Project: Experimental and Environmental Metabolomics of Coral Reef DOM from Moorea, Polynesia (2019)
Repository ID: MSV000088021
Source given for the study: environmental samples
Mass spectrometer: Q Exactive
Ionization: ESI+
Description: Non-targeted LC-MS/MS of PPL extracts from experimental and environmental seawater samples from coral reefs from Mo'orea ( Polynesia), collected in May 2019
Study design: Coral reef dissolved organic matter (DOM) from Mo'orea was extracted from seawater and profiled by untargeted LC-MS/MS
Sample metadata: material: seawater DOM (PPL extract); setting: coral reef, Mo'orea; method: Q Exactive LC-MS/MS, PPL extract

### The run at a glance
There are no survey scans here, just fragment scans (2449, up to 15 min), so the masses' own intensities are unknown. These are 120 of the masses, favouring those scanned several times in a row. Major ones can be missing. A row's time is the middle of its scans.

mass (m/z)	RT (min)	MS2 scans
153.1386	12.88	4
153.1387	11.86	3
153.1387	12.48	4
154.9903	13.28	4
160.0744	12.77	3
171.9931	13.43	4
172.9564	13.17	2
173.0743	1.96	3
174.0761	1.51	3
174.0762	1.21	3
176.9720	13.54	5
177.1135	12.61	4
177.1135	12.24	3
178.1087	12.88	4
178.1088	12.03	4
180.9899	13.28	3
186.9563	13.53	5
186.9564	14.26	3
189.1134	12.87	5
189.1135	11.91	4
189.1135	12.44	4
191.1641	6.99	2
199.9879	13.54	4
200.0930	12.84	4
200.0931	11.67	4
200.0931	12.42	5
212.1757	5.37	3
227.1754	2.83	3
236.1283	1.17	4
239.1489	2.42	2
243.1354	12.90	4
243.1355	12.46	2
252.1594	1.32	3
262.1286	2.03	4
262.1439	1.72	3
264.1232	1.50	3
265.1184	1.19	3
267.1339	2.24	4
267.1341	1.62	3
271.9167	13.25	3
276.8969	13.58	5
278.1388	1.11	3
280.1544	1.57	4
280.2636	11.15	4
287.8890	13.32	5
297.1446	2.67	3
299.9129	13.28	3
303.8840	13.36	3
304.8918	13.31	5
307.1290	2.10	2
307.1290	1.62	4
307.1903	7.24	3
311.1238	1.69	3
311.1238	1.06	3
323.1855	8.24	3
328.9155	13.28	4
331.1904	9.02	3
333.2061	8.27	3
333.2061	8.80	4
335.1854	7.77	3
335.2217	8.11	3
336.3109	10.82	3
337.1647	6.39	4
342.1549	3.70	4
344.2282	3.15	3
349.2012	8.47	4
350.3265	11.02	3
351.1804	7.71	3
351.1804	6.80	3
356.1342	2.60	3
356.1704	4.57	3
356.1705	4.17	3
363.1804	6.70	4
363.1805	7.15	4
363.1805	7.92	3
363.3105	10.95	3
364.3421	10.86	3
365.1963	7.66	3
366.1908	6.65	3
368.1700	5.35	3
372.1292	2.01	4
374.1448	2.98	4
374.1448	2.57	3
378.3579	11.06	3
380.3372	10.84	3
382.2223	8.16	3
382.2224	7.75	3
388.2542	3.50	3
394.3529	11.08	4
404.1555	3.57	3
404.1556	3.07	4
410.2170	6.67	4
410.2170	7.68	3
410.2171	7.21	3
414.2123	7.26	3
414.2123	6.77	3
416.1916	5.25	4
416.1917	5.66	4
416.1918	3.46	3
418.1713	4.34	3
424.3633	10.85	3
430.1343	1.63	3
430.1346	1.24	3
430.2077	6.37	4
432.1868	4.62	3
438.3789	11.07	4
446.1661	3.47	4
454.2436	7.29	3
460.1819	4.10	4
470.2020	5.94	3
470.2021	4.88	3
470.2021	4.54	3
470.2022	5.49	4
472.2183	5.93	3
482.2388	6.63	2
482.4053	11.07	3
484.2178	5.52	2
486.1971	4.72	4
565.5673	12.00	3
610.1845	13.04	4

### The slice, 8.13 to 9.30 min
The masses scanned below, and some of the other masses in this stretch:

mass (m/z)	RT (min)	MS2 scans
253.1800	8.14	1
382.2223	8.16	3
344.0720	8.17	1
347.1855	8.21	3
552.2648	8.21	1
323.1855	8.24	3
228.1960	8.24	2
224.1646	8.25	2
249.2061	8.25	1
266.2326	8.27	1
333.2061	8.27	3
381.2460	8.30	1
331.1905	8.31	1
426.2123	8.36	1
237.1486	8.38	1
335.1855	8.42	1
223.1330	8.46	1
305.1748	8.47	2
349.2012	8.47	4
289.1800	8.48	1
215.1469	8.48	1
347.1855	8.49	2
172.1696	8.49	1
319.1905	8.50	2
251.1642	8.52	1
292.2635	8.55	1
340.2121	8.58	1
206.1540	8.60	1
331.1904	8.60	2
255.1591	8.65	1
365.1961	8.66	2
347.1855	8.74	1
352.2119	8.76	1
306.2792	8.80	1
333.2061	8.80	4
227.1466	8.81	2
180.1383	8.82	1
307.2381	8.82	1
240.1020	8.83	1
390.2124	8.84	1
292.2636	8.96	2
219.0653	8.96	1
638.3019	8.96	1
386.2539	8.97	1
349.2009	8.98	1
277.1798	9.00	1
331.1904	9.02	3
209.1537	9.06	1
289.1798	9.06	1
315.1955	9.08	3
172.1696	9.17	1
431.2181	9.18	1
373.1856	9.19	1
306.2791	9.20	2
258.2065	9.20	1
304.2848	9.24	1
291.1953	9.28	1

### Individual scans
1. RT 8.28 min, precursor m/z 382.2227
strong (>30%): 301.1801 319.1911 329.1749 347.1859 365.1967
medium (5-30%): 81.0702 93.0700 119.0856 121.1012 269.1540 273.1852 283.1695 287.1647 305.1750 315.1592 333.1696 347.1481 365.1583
C20H32NO6+; most likely C20H28O6 as [M+NH4]+. No structure assigned. (p = 0.97).
Assigned peaks: 365.1967 = C20H29O6+; 347.1859 = C20H27O5+; 333.1696 = C19H25O5+; 329.1749 = C20H25O4+; 319.1911 = C19H27O4+; 315.1592 = C19H23O4+; 305.1750 = C18H25O4+; 301.1801 = C19H25O3+; 287.1647 = C18H23O3+; 283.1695 = C19H23O2+; 273.1852 = C18H25O2+; 269.1540 = C18H21O2+; 121.1012 = C9H13+; 119.0856 = C9H11+; 93.0700 = C7H9+; 81.0702 = C6H9+

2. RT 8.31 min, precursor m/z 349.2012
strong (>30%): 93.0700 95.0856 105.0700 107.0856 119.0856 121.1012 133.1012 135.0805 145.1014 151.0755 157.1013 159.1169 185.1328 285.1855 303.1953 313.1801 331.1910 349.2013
C20H29O5+; most likely C20H28O5 as [M+H]+. No structure assigned. (p = 0.90).
Assigned peaks: 349.2013 = precursor; 331.1910 = C20H27O4+; 313.1801 = C20H25O3+; 303.1953 = C19H27O3+; 285.1855 = C19H25O2+; 185.1328 = C14H17+; 159.1169 = C12H15+; 157.1013 = C12H13+; 151.0755 = C9H11O2+; 145.1014 = C11H13+; 135.0805 = C9H11O+; 133.1012 = C10H13+; 121.1012 = C9H13+; 119.0856 = C9H11+; 107.0856 = C8H11+; 105.0700 = C8H9+; 95.0856 = C7H11+; 93.0700 = C7H9+

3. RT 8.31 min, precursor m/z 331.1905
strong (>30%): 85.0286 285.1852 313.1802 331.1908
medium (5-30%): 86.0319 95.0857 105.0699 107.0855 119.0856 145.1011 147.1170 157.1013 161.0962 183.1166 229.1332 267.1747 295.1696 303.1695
The ion is C20H27O4+. (p = 1.00).
Assigned peaks: 331.1908 = precursor; 313.1802 = C20H25O3+; 295.1696 = C20H23O2+; 285.1852 = C19H25O2+; 267.1747 = C19H23O+; 183.1166 = C14H15+; 161.0962 = C11H13O+; 157.1013 = C12H13+; 147.1170 = C11H15+; 145.1011 = C11H13+; 119.0856 = C9H11+; 107.0855 = C8H11+; 105.0699 = C8H9+; 95.0857 = C7H11+; 85.0286 = C4H5O2+

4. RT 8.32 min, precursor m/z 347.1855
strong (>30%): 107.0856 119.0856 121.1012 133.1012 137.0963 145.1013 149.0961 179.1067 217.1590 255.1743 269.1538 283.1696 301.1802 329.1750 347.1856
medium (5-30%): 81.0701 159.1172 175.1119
The ion is C20H27O5+. (p = 1.00).
Assigned peaks: 347.1856 = precursor; 329.1750 = C20H25O4+; 301.1802 = C19H25O3+; 283.1696 = C19H23O2+; 269.1538 = C18H21O2+; 255.1743 = C18H23O+; 217.1590 = C15H21O+; 179.1067 = C11H15O2+; 175.1119 = C12H15O+; 159.1172 = C12H15+; 149.0961 = C10H13O+; 145.1013 = C11H13+; 137.0963 = C9H13O+; 133.1012 = C10H13+; 121.1012 = C9H13+; 119.0856 = C9H11+; 107.0856 = C8H11+; 81.0701 = C6H9+

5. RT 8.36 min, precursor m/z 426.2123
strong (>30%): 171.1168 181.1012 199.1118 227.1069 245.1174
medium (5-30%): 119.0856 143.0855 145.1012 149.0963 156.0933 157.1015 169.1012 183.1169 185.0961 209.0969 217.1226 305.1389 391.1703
C21H32NO8+; most likely C21H28O8 as [M+NH4]+. No structure assigned. (p = 1.00). Likely class: Prenol lipids.
Assigned peaks: 305.1389 = C17H21O5+; 245.1174 = C15H17O3+; 227.1069 = C15H15O2+; 217.1226 = C14H17O2+; 209.0969 = C15H13O+; 199.1118 = C14H15O+; 185.0961 = C13H13O+; 183.1169 = C14H15+; 181.1012 = C14H13+; 171.1168 = C13H15+; 169.1012 = C13H13+; 157.1015 = C12H13+; 149.0963 = C10H13O+; 145.1012 = C11H13+; 143.0855 = C11H11+; 119.0856 = C9H11+

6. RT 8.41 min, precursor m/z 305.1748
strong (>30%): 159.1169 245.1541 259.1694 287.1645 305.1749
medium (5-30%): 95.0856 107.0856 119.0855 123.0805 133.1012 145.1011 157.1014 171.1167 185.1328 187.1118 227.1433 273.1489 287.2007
The ion is C18H25O4+. (p = 1.00).
Assigned peaks: 305.1749 = precursor; 287.1645 = C18H23O3+; 273.1489 = C17H21O3+; 259.1694 = C17H23O2+; 245.1541 = C16H21O2+; 227.1433 = C16H19O+; 187.1118 = C13H15O+; 185.1328 = C14H17+; 171.1167 = C13H15+; 159.1169 = C12H15+; 157.1014 = C12H13+; 145.1011 = C11H13+; 133.1012 = C10H13+; 123.0805 = C8H11O+; 119.0855 = C9H11+; 107.0856 = C8H11+; 95.0856 = C7H11+

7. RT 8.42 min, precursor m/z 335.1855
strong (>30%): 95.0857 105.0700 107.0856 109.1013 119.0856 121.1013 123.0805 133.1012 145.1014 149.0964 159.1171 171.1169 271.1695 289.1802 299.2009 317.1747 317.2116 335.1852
The ion is C19H27O5+. (p = 1.00).
Assigned peaks: 335.1852 = precursor; 317.1747 = C19H25O4+; 289.1802 = C18H25O3+; 271.1695 = C18H23O2+; 171.1169 = C13H15+; 159.1171 = C12H15+; 149.0964 = C10H13O+; 145.1014 = C11H13+; 133.1012 = C10H13+; 123.0805 = C8H11O+; 121.1013 = C9H13+; 119.0856 = C9H11+; 109.1013 = C8H13+; 107.0856 = C8H11+; 105.0700 = C8H9+; 95.0857 = C7H11+

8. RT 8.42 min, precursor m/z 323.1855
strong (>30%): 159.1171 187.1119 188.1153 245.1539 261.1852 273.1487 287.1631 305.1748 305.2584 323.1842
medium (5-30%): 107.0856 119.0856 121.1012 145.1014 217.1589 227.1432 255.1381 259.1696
C18H27O5+; most likely C18H26O5 as [M+H]+. No structure assigned. (p = 0.80).
Assigned peaks: 323.1842 = precursor; 305.1748 = C18H25O4+; 273.1487 = C17H21O3+; 261.1852 = C17H25O2+; 259.1696 = C17H23O2+; 255.1381 = C17H19O2+; 245.1539 = C16H21O2+; 227.1432 = C16H19O+; 217.1589 = C15H21O+; 187.1119 = C13H15O+; 159.1171 = C12H15+; 145.1014 = C11H13+; 121.1012 = C9H13+; 119.0856 = C9H11+; 107.0856 = C8H11+

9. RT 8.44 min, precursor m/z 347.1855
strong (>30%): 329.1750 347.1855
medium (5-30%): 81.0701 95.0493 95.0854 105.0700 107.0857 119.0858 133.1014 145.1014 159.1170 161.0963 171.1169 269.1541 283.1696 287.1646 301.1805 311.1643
The ion is C20H27O5+. (p = 1.00).
Assigned peaks: 347.1855 = precursor; 329.1750 = C20H25O4+; 311.1643 = C20H23O3+; 301.1805 = C19H25O3+; 287.1646 = C18H23O3+; 283.1696 = C19H23O2+; 269.1541 = C18H21O2+; 171.1169 = C13H15+; 161.0963 = C11H13O+; 159.1170 = C12H15+; 145.1014 = C11H13+; 133.1014 = C10H13+; 119.0858 = C9H11+; 107.0857 = C8H11+; 105.0700 = C8H9+; 95.0854 = C7H11+; 95.0493 = C6H7O+; 81.0701 = C6H9+

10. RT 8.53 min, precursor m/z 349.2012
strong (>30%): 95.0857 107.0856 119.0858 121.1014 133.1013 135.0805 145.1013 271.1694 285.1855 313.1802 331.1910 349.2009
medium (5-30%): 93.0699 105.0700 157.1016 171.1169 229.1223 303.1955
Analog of 3,8,12,16-tetramethyl-7,18-dioxatricyclo[13.3.0.06,8]octadeca-2,11,15-trien-17-one (CC1=CCCC2(C)OC2CCC(C)=CC2OC(=O)C(C)=C2CC1); mass difference +31.9898, +O2. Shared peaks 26, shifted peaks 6. That gives C20H28O5 ([M+H]+). The scaffold is a hypothesis.
Assigned peaks: 349.2009 = precursor; 331.1910 = C20H27O4+; 313.1802 = C20H25O3+; 303.1955 = C19H27O3+; 285.1855 = C19H25O2+; 229.1223 = C15H17O2+; 171.1169 = C13H15+; 157.1016 = C12H13+; 145.1013 = C11H13+; 135.0805 = C9H11O+; 133.1013 = C10H13+; 121.1014 = C9H13+; 119.0858 = C9H11+; 107.0856 = C8H11+; 105.0700 = C8H9+; 95.0857 = C7H11+; 93.0699 = C7H9+

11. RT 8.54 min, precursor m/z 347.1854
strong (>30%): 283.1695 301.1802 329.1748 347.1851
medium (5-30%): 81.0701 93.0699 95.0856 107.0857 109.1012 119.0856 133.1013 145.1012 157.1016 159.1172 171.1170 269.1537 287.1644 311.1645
The ion is C20H27O5+. (p = 0.99).
Assigned peaks: 347.1851 = precursor; 329.1748 = C20H25O4+; 311.1645 = C20H23O3+; 301.1802 = C19H25O3+; 287.1644 = C18H23O3+; 283.1695 = C19H23O2+; 269.1537 = C18H21O2+; 171.1170 = C13H15+; 159.1172 = C12H15+; 157.1016 = C12H13+; 145.1012 = C11H13+; 133.1013 = C10H13+; 119.0856 = C9H11+; 109.1012 = C8H13+; 107.0857 = C8H11+; 95.0856 = C7H11+; 93.0699 = C7H9+; 81.0701 = C6H9+

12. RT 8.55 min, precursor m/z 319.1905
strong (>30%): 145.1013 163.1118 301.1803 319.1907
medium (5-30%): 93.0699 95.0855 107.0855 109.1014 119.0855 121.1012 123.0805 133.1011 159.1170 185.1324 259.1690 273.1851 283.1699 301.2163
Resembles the [M+H]+ spectrum of parthenolide (C=C1C(=O)OC2C1CCC(C)=CCCC1(C)OC21, m/z 249.1485); the precursor differs by +C4H6O. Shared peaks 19, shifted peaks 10. Formula C19H26O4, [M+H]+. Treat the relationship as a lead only.
Assigned peaks: 319.1907 = precursor; 301.1803 = C19H25O3+; 283.1699 = C19H23O2+; 273.1851 = C18H25O2+; 259.1690 = C17H23O2+; 185.1324 = C14H17+; 163.1118 = C11H15O+; 159.1170 = C12H15+; 145.1013 = C11H13+; 133.1011 = C10H13+; 123.0805 = C8H11O+; 121.1012 = C9H13+; 119.0855 = C9H11+; 109.1014 = C8H13+; 107.0855 = C8H11+; 95.0855 = C7H11+; 93.0699 = C7H9+

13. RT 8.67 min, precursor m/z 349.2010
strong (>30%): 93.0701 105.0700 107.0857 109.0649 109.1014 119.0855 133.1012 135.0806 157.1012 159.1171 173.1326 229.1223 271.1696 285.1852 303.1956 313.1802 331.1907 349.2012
C20H29O5+; most likely C20H28O5 as [M+H]+. No structure assigned. (p = 0.88).
Assigned peaks: 349.2012 = precursor; 331.1907 = C20H27O4+; 313.1802 = C20H25O3+; 303.1956 = C19H27O3+; 285.1852 = C19H25O2+; 271.1696 = C18H23O2+; 229.1223 = C15H17O2+; 173.1326 = C13H17+; 159.1171 = C12H15+; 157.1012 = C12H13+; 135.0806 = C9H11O+; 133.1012 = C10H13+; 119.0855 = C9H11+; 109.1014 = C8H13+; 109.0649 = C7H9O+; 107.0857 = C8H11+; 105.0700 = C8H9+; 93.0701 = C7H9+

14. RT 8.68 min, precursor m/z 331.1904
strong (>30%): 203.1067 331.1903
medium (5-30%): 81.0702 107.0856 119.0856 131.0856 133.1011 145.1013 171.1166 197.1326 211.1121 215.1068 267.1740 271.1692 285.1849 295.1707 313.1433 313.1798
The ion is C20H27O4+. (p = 1.00).
Assigned peaks: 331.1903 = precursor; 313.1798 = C20H25O3+; 285.1849 = C19H25O2+; 271.1692 = C18H23O2+; 267.1740 = C19H23O+; 215.1068 = C14H15O2+; 211.1121 = C15H15O+; 203.1067 = C13H15O2+; 197.1326 = C15H17+; 171.1166 = C13H15+; 145.1013 = C11H13+; 133.1011 = C10H13+; 131.0856 = C10H11+; 119.0856 = C9H11+; 107.0856 = C8H11+; 81.0702 = C6H9+

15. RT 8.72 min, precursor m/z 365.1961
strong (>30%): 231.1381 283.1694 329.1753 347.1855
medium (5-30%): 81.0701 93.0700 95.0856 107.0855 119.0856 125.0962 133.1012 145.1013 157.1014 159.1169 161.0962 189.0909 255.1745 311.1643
C20H29O6+; most likely C20H28O6 as [M+H]+. No structure assigned. (p = 0.96).
Assigned peaks: 347.1855 = C20H27O5+; 329.1753 = C20H25O4+; 311.1643 = C20H23O3+; 283.1694 = C19H23O2+; 255.1745 = C18H23O+; 231.1381 = C15H19O2+; 189.0909 = C12H13O2+; 161.0962 = C11H13O+; 159.1169 = C12H15+; 157.1014 = C12H13+; 145.1013 = C11H13+; 133.1012 = C10H13+; 125.0962 = C8H13O+; 119.0856 = C9H11+; 107.0855 = C8H11+; 95.0856 = C7H11+; 93.0700 = C7H9+; 81.0701 = C6H9+

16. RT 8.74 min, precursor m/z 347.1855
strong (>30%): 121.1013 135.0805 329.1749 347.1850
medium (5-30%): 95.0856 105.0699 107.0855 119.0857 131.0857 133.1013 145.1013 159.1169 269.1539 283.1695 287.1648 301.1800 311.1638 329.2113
The ion is C20H27O5+. (p = 1.00).
Assigned peaks: 347.1850 = precursor; 329.1749 = C20H25O4+; 311.1638 = C20H23O3+; 301.1800 = C19H25O3+; 287.1648 = C18H23O3+; 283.1695 = C19H23O2+; 269.1539 = C18H21O2+; 159.1169 = C12H15+; 145.1013 = C11H13+; 135.0805 = C9H11O+; 133.1013 = C10H13+; 131.0857 = C10H11+; 121.1013 = C9H13+; 119.0857 = C9H11+; 107.0855 = C8H11+; 105.0699 = C8H9+; 95.0856 = C7H11+

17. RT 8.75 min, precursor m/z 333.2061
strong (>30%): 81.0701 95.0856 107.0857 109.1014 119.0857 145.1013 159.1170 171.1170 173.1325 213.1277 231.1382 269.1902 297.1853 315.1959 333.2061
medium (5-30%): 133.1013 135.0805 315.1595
C20H29O4+; most likely C20H28O4 as [M+H]+. No structure assigned. (p = 0.86).
Assigned peaks: 333.2061 = precursor; 315.1959 = C20H27O3+; 297.1853 = C20H25O2+; 269.1902 = C19H25O+; 231.1382 = C15H19O2+; 213.1277 = C15H17O+; 173.1325 = C13H17+; 171.1170 = C13H15+; 159.1170 = C12H15+; 145.1013 = C11H13+; 135.0805 = C9H11O+; 133.1013 = C10H13+; 119.0857 = C9H11+; 109.1014 = C8H13+; 107.0857 = C8H11+; 95.0856 = C7H11+; 81.0701 = C6H9+

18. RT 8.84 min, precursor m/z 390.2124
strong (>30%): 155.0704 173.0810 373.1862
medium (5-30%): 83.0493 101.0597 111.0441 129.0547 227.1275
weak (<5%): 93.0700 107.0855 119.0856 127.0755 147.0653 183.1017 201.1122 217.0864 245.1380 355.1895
C18H32NO8+; most likely C18H28O8 as [M+NH4]+. No structure assigned. (p = 1.00).
Ranked candidates for C18H28O8 [M+NH4]+: O=C1CCCCC(=O)OCCOC(=O)CCCCC(=O)OCCCCO1 (in silico): 11%; not listed: 89%
Assigned peaks: 373.1862 = C18H29O8+; 245.1380 = C12H21O5+; 227.1275 = C12H19O4+; 173.0810 = C8H13O4+; 155.0704 = C8H11O3+; 129.0547 = C6H9O3+; 111.0441 = C6H7O2+; 101.0597 = C5H9O2+; 83.0493 = C5H7O+

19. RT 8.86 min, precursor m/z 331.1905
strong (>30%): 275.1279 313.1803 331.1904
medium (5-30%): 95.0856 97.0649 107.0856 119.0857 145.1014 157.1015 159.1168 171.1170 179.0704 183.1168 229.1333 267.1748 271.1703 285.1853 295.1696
The ion is C20H27O4+. (p = 1.00).
Assigned peaks: 331.1904 = precursor; 313.1803 = C20H25O3+; 295.1696 = C20H23O2+; 285.1853 = C19H25O2+; 275.1279 = C16H19O4+; 271.1703 = C18H23O2+; 267.1748 = C19H23O+; 183.1168 = C14H15+; 179.0704 = C10H11O3+; 171.1170 = C13H15+; 159.1168 = C12H15+; 157.1015 = C12H13+; 145.1014 = C11H13+; 119.0857 = C9H11+; 107.0856 = C8H11+; 97.0649 = C6H9O+; 95.0856 = C7H11+

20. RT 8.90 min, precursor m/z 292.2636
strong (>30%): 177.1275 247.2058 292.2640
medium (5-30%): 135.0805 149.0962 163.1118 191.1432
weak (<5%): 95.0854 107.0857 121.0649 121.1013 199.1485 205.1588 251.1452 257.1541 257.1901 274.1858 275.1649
The ion is C19H34NO+. (p = 1.00).
Assigned peaks: 292.2640 = precursor; 247.2058 = C17H27O+; 191.1432 = C13H19O+; 177.1275 = C12H17O+; 163.1118 = C11H15O+; 149.0962 = C10H13O+; 135.0805 = C9H11O+

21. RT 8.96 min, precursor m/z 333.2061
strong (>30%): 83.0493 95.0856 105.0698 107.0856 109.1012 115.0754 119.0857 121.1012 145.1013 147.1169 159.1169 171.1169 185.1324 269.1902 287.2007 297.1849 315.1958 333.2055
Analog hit: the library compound | CC1CCC2(CO)C(C(=O)O)=CCCC2C1(C)CCC(CO)CCO | [M+H-2H2O]+ | delta +13.9793 | +O -H2. 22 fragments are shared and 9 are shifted. That gives C20H29O4+. Treat the relationship as a lead only.
Assigned peaks: 333.2055 = precursor; 315.1958 = C20H27O3+; 297.1849 = C20H25O2+; 287.2007 = C19H27O2+; 269.1902 = C19H25O+; 185.1324 = C14H17+; 171.1169 = C13H15+; 159.1169 = C12H15+; 147.1169 = C11H15+; 145.1013 = C11H13+; 121.1012 = C9H13+; 119.0857 = C9H11+; 109.1012 = C8H13+; 107.0856 = C8H11+; 105.0698 = C8H9+; 95.0856 = C7H11+; 83.0493 = C5H7O+

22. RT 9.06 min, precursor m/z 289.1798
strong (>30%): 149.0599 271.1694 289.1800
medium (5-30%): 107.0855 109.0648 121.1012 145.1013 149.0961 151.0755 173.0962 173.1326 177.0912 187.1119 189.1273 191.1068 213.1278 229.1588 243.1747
C18H25O3+; most likely C18H24O3 as [M+H]+. No structure assigned. (p = 0.88).
Assigned peaks: 289.1800 = precursor; 271.1694 = C18H23O2+; 243.1747 = C17H23O+; 229.1588 = C16H21O+; 213.1278 = C15H17O+; 191.1068 = C12H15O2+; 189.1273 = C13H17O+; 187.1119 = C13H15O+; 177.0912 = C11H13O2+; 173.1326 = C13H17+; 173.0962 = C12H13O+; 151.0755 = C9H11O2+; 149.0961 = C10H13O+; 149.0599 = C9H9O2+; 145.1013 = C11H13+; 121.1012 = C9H13+; 109.0648 = C7H9O+; 107.0855 = C8H11+

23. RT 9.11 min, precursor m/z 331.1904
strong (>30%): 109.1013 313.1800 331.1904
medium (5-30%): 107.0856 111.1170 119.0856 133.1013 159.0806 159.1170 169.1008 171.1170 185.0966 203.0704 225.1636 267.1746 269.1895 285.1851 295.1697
The ion is C20H27O4+. (p = 1.00).
Assigned peaks: 331.1904 = precursor; 313.1800 = C20H25O3+; 295.1697 = C20H23O2+; 285.1851 = C19H25O2+; 269.1895 = C19H25O+; 267.1746 = C19H23O+; 225.1636 = C17H21+; 203.0704 = C12H11O3+; 185.0966 = C13H13O+; 171.1170 = C13H15+; 169.1008 = C13H13+; 159.1170 = C12H15+; 159.0806 = C11H11O+; 133.1013 = C10H13+; 119.0856 = C9H11+; 111.1170 = C8H15+; 109.1013 = C8H13+; 107.0856 = C8H11+

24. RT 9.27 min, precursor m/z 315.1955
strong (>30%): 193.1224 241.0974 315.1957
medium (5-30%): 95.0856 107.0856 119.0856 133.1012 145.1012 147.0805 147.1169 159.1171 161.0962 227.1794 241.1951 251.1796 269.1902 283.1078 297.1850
The ion is C20H27O3+. (p = 1.00).
Assigned peaks: 315.1957 = precursor; 297.1850 = C20H25O2+; 269.1902 = C19H25O+; 251.1796 = C19H23+; 241.1951 = C18H25+; 227.1794 = C17H23+; 193.1224 = C12H17O2+; 161.0962 = C11H13O+; 159.1171 = C12H15+; 147.1169 = C11H15+; 147.0805 = C10H11O+; 145.1012 = C11H13+; 133.1012 = C10H13+; 119.0856 = C9H11+; 107.0856 = C8H11+; 95.0856 = C7H11+

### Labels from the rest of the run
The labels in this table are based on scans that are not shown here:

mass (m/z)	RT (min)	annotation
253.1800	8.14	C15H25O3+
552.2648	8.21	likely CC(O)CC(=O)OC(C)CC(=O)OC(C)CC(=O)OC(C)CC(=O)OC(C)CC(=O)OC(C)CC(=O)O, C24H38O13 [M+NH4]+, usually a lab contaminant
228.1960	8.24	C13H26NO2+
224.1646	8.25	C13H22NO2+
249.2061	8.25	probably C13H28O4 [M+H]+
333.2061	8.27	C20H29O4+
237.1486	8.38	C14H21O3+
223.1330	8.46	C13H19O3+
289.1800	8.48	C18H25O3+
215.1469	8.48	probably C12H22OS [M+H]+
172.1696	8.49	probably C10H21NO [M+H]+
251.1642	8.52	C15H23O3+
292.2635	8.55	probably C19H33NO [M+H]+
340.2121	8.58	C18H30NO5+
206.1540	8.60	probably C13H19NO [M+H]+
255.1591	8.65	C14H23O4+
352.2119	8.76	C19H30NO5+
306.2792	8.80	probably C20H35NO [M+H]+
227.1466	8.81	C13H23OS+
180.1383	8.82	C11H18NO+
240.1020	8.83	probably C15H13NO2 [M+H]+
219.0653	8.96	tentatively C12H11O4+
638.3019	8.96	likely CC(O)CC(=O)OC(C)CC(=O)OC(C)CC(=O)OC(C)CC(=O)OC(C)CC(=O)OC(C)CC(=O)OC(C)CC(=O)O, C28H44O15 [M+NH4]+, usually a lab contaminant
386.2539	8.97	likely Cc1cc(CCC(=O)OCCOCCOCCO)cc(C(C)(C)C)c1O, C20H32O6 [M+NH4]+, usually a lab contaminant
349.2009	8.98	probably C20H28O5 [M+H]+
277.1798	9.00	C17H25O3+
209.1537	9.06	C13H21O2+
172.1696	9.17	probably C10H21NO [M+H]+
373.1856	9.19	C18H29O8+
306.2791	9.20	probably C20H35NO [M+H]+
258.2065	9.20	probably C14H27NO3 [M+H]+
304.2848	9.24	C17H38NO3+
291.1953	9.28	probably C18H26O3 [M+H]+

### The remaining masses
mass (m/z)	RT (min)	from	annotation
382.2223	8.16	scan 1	probably C20H28O6 [M+NH4]+
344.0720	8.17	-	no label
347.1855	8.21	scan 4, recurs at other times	C20H27O5+ (perhaps background, or a peak's tail)
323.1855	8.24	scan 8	probably C18H26O5 [M+H]+
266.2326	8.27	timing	probably [M+NH4]+ of the molecule that gives 249.2061 (C13H28O4)
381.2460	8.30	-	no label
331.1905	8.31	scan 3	C20H27O4+
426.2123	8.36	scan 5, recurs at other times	probably C21H28O8 [M+NH4]+ (perhaps background, or a peak's tail)
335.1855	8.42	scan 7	C19H27O5+
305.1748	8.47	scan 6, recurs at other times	C18H25O4+ (perhaps background, or a peak's tail)
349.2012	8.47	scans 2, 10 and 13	probably C20H28O5 [M+H]+
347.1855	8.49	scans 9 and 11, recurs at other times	C20H27O5+ (perhaps background, or a peak's tail)
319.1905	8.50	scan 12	probably C19H26O4 [M+H]+
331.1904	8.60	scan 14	C20H27O4+
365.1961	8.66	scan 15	probably C20H28O6 [M+H]+
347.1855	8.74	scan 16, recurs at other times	C20H27O5+ (perhaps background, or a peak's tail)
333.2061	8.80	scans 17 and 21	probably C20H28O4 [M+H]+
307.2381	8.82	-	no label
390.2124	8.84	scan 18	probably C18H28O8 [M+NH4]+
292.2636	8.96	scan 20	C19H34NO+
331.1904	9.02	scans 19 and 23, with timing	probably [M+H-H2O]+ of the molecule that gives 349.2009 (C20H28O5)
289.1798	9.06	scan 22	probably C18H24O3 [M+H]+
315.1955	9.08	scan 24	C20H27O3+
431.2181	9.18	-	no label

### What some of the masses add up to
- At 8.25 min, 2 masses probably come from one molecule, C13H28O4: 249.2061 [M+H]+ and 266.2326 [M+NH4]+.
- At 8.98 min, 2 masses probably come from one molecule, C20H28O5: 349.2009 [M+H]+ and 331.1904 [M+H-H2O]+.